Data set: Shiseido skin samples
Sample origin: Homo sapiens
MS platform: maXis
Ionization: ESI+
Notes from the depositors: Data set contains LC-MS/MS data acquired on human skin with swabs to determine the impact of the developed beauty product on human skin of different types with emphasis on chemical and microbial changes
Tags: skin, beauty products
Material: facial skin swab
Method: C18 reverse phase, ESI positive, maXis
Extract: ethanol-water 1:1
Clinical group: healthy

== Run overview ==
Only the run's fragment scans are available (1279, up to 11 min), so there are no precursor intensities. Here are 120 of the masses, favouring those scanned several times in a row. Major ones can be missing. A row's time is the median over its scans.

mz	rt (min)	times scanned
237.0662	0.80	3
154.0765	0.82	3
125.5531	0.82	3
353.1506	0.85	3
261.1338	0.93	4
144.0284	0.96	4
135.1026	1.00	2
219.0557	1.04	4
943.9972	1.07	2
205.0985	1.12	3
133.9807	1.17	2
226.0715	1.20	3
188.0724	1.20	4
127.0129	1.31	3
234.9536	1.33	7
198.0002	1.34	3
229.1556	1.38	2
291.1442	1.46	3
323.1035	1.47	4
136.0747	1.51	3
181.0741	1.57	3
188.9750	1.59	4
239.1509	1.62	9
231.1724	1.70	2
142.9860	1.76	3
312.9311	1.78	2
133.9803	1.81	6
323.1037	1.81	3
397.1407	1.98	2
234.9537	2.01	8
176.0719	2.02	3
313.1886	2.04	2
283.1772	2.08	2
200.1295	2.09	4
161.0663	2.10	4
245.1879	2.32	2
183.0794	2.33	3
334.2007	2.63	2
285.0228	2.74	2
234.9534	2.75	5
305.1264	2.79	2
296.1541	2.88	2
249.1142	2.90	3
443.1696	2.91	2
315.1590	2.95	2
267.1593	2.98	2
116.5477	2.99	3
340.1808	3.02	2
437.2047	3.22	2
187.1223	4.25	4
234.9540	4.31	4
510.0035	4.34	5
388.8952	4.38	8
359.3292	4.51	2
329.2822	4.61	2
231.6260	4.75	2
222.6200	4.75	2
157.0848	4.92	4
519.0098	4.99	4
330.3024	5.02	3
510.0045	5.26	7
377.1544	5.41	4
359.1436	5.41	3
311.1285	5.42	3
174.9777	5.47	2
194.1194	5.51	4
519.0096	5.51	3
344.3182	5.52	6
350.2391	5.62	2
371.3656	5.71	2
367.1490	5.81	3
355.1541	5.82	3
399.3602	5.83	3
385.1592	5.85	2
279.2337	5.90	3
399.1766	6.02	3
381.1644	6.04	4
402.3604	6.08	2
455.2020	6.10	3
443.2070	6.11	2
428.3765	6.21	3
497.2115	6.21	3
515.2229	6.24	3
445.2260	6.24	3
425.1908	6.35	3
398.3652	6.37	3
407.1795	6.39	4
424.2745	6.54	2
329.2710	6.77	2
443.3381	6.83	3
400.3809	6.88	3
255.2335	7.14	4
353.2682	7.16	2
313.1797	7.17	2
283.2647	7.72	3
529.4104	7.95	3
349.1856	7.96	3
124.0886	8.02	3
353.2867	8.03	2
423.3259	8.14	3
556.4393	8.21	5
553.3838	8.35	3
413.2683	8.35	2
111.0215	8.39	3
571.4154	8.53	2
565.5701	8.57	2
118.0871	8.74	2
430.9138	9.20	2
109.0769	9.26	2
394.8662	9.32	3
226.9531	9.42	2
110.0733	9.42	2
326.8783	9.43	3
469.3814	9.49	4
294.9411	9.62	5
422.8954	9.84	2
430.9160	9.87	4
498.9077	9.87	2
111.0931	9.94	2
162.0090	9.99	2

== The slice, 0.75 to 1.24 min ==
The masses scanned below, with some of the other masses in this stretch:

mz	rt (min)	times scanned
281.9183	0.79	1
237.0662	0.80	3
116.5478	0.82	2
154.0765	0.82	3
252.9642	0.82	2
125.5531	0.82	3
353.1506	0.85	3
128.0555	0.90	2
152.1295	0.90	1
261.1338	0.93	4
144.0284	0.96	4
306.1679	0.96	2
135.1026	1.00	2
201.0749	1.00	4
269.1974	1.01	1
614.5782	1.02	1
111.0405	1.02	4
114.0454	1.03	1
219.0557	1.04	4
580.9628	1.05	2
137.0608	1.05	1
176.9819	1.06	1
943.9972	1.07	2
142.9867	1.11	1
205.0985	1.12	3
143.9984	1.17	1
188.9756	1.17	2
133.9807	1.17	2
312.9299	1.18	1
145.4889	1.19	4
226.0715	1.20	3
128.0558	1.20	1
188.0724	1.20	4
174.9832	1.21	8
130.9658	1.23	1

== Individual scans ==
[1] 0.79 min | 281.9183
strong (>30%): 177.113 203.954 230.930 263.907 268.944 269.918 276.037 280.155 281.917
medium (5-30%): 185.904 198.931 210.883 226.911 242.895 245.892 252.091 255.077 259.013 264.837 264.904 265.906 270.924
Likely inorganic or metal-containing ion. This scan alone may not settle the call.

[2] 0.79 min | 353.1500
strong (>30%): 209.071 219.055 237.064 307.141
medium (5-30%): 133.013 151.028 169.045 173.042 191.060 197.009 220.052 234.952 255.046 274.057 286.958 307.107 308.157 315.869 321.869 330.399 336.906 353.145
Tentative composition C20H21N2O4+.
Peak formulas, by exact mass: m/z 191.060 C13H7N2+; m/z 209.071 C13H9N2O+; m/z 237.064 C14H9N2O2+; m/z 307.107 C18H15N2O3+ (loss of C2H6O); m/z 307.141 C19H19N2O2+ (loss of CH2O2)

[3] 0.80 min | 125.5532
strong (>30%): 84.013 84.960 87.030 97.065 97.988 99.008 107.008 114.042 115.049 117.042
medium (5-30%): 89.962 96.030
No confident match or formula.

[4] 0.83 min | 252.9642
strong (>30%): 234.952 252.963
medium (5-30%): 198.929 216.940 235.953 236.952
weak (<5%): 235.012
Likely inorganic or metal-containing ion.

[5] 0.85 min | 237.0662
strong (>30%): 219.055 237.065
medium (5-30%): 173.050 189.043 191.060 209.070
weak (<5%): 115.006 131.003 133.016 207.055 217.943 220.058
C14H9N2O2+; most likely C14H8N2O2 as [M+H]+. No structure assigned. This scan alone may not settle the call.
Candidates for C14H8N2O2 [M+H]+, with the chance of each: O=c1[nH]c2cc3c4c(cccc4c2[nH]c1=O)C=C3 0.22; O=c1ccc2nc(O)cc3c4ccccc4n1c23 0.09; O=c1cccc(C#CC#Cc2cccc(=O)[nH]2)[nH]1 0.07; not listed 0.62
Peak formulas, by exact mass: m/z 191.060 C13H7N2+ (loss of CH2O2); m/z 207.055 C13H7N2O+ (loss of CH2O); m/z 209.070 C13H9N2O+ (loss of CO); m/z 237.065 C14H9N2O2+ precursor

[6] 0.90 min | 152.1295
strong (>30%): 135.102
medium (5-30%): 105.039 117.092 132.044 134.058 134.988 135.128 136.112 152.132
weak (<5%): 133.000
C6H18NO3+; most likely C6H14O3 as [M+NH4]+. No structure assigned. This scan alone may not settle the call.
Candidates for C6H14O3 [M+NH4]+, with the chance of each: 2-(2-Ethoxyethoxy)ethanol, CCOCCOCCO 0.25; 1,1'-oxydi-2-propanol, CC(O)COCC(C)O 0.05; 3-(3-hydroxypropoxy)propan-1-ol, OCCCOCCCO 0.04; not listed 0.66
Peak formulas, by exact mass: m/z 117.092 C6H13O2+ (loss of H2O + NH3); m/z 135.102 C6H15O3+ (loss of NH3)

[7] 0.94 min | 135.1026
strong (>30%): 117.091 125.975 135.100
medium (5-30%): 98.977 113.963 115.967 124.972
Composition C6H15O3+; not identified further. This scan alone may not settle the call.

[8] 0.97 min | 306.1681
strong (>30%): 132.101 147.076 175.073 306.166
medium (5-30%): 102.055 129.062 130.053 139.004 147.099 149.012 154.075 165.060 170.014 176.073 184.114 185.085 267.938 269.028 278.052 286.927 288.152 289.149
C12H24N3O6+; most likely C12H23N3O6 as [M+H]+. No structure assigned. This scan alone may not settle the call.
Candidates for C12H23N3O6 [M+H]+, with the chance of each: Ser-Ser-Leu, CC(C)CC(NC(=O)C(CO)NC(=O)C(N)CO)C(=O)O 0.11; Ser-Ser-Ile, CCC(C)C(NC(=O)C(CO)NC(=O)C(N)CO)C(=O)O 0.09; not listed 0.80
Peak formulas, by exact mass: m/z 102.055 C4H8NO2+; m/z 132.101 C6H14NO2+; m/z 147.076 C5H11N2O3+; m/z 175.073 C6H11N2O4+; m/z 288.152 C12H22N3O5+ (loss of H2O); m/z 306.166 C12H24N3O6+ precursor

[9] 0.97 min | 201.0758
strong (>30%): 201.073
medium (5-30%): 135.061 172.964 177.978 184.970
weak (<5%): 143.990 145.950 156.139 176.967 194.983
Likely inorganic or metal-containing ion. This scan alone may not settle the call.

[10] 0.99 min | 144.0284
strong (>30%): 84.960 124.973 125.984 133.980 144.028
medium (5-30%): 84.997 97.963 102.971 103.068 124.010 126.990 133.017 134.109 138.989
Likely inorganic or metal-containing ion.

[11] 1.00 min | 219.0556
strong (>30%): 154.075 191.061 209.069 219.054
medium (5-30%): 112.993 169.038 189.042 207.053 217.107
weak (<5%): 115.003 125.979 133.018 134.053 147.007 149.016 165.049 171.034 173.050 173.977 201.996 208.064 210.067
Tentative composition C14H7N2O+. Another ion of the same compound would help confirm this.

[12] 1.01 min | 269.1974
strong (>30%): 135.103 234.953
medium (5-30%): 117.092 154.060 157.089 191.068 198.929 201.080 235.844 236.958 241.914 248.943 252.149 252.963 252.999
Tentative composition C12H29O6+. This scan alone may not settle the call. Much of the strong signal is not assigned to this ion.

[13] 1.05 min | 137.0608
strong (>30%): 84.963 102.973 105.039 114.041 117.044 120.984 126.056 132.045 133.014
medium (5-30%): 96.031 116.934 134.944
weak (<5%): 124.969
Composition C8H9O2+; not identified further. Much of the strong signal is not assigned to this ion.

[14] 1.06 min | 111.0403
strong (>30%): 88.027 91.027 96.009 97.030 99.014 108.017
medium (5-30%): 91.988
Not annotated.

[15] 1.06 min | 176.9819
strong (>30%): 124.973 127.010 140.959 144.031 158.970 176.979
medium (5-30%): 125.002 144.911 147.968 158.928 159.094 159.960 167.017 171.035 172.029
Likely inorganic or metal-containing ion. This scan alone may not settle the call.

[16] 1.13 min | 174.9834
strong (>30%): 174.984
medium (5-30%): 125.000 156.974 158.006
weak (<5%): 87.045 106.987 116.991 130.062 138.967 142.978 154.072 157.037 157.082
Likely inorganic or metal-containing ion. This scan alone may not settle the call.

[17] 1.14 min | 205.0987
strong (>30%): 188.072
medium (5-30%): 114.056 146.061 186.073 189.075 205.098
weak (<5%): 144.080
Tentatively Tryptophan, NC(Cc1c[nH]c2ccccc12)C(=O)O (C11H12N2O2, [M+H]+). This scan alone may not settle the call.
Candidates for C11H12N2O2 [M+H]+, with the chance of each: Tryptophan, NC(Cc1c[nH]c2ccccc12)C(=O)O 0.60; 2-(1H-indol-3-ylmethylamino)acetic acid, O=C(O)CNCc1c[nH]c2ccccc12 0.16; not listed 0.24
Peak formulas, by exact mass: m/z 114.056 C5H8NO2+ (loss of C6H5N); m/z 144.080 C10H10N+ (loss of CH3NO2); m/z 146.061 C9H8NO+ (loss of C2H5NO); m/z 188.072 C11H10NO2+ (loss of NH3)

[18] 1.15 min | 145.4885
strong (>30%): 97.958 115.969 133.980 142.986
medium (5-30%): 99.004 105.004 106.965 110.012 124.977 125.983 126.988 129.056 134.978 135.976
Likely inorganic or metal-containing ion. This scan alone may not settle the call.

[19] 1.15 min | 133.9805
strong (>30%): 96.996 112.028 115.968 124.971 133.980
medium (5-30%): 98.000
Likely inorganic or metal-containing ion. This scan alone may not settle the call.

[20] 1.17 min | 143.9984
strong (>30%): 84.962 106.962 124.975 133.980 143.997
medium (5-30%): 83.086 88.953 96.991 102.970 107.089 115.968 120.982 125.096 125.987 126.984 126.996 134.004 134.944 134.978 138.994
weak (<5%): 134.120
Likely inorganic or metal-containing ion. This scan alone may not settle the call.

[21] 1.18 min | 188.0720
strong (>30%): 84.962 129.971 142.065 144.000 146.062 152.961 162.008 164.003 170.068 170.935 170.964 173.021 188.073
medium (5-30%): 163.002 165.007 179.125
Appears at about the same time as scan 17, and together they fit one molecule, C11H12N2O2, as [M+H]+ there and [M+H-NH3]+ here. So this ion is probably C11H10NO2+.

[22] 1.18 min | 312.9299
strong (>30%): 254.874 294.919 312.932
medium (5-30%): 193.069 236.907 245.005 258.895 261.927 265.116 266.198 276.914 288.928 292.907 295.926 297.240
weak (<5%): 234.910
Likely inorganic or metal-containing ion. This scan alone may not settle the call.

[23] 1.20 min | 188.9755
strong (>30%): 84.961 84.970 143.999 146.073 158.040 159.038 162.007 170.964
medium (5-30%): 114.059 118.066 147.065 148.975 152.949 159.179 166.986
Likely inorganic or metal-containing ion. This scan alone may not settle the call.

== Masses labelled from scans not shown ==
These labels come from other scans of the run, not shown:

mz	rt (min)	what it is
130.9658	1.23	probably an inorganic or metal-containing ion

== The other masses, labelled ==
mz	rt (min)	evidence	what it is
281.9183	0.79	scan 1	probably an inorganic or metal-containing ion
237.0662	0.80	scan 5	probably C14H8N2O2 [M+H]+
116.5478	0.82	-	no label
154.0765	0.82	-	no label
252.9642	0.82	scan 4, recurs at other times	probably an inorganic or metal-containing ion (perhaps background, or a peak's tail)
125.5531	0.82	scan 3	no label
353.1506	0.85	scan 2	tentatively C20H21N2O4+
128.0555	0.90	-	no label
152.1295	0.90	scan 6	probably C6H14O3 [M+NH4]+
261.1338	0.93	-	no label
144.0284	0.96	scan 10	probably an inorganic or metal-containing ion
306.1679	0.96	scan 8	probably C12H23N3O6 [M+H]+
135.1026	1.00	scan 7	probably C6H15O3+
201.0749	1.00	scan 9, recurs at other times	probably an inorganic or metal-containing ion (perhaps background, or a peak's tail)
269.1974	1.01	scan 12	tentatively C12H29O6+ (the spectrum may be mixed)
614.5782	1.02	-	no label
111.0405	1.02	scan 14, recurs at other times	no label (perhaps background, or a peak's tail)
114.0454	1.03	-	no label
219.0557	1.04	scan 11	tentatively C14H7N2O+
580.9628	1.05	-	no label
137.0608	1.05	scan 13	probably C8H9O2+ (the spectrum may be mixed)
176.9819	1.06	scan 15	probably an inorganic or metal-containing ion
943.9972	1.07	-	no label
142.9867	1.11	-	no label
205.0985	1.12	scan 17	tentatively Tryptophan, C11H12N2O2 [M+H]+
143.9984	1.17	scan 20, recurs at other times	probably an inorganic or metal-containing ion (perhaps background, or a peak's tail)
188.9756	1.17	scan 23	probably an inorganic or metal-containing ion
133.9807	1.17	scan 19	probably an inorganic or metal-containing ion
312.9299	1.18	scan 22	probably an inorganic or metal-containing ion
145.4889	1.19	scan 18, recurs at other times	probably an inorganic or metal-containing ion (perhaps background, or a peak's tail)
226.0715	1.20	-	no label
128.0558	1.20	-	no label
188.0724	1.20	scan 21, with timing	probably [M+H-NH3]+ of the molecule that gives 205.0985 (tentatively Tryptophan)
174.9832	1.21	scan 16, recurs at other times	probably an inorganic or metal-containing ion (perhaps background, or a peak's tail)

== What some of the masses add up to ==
- At 1.12 min, 2 masses probably come from one molecule, tentatively Tryptophan (C11H12N2O2): 205.0985 [M+H]+ and 188.0724 [M+H-NH3]+.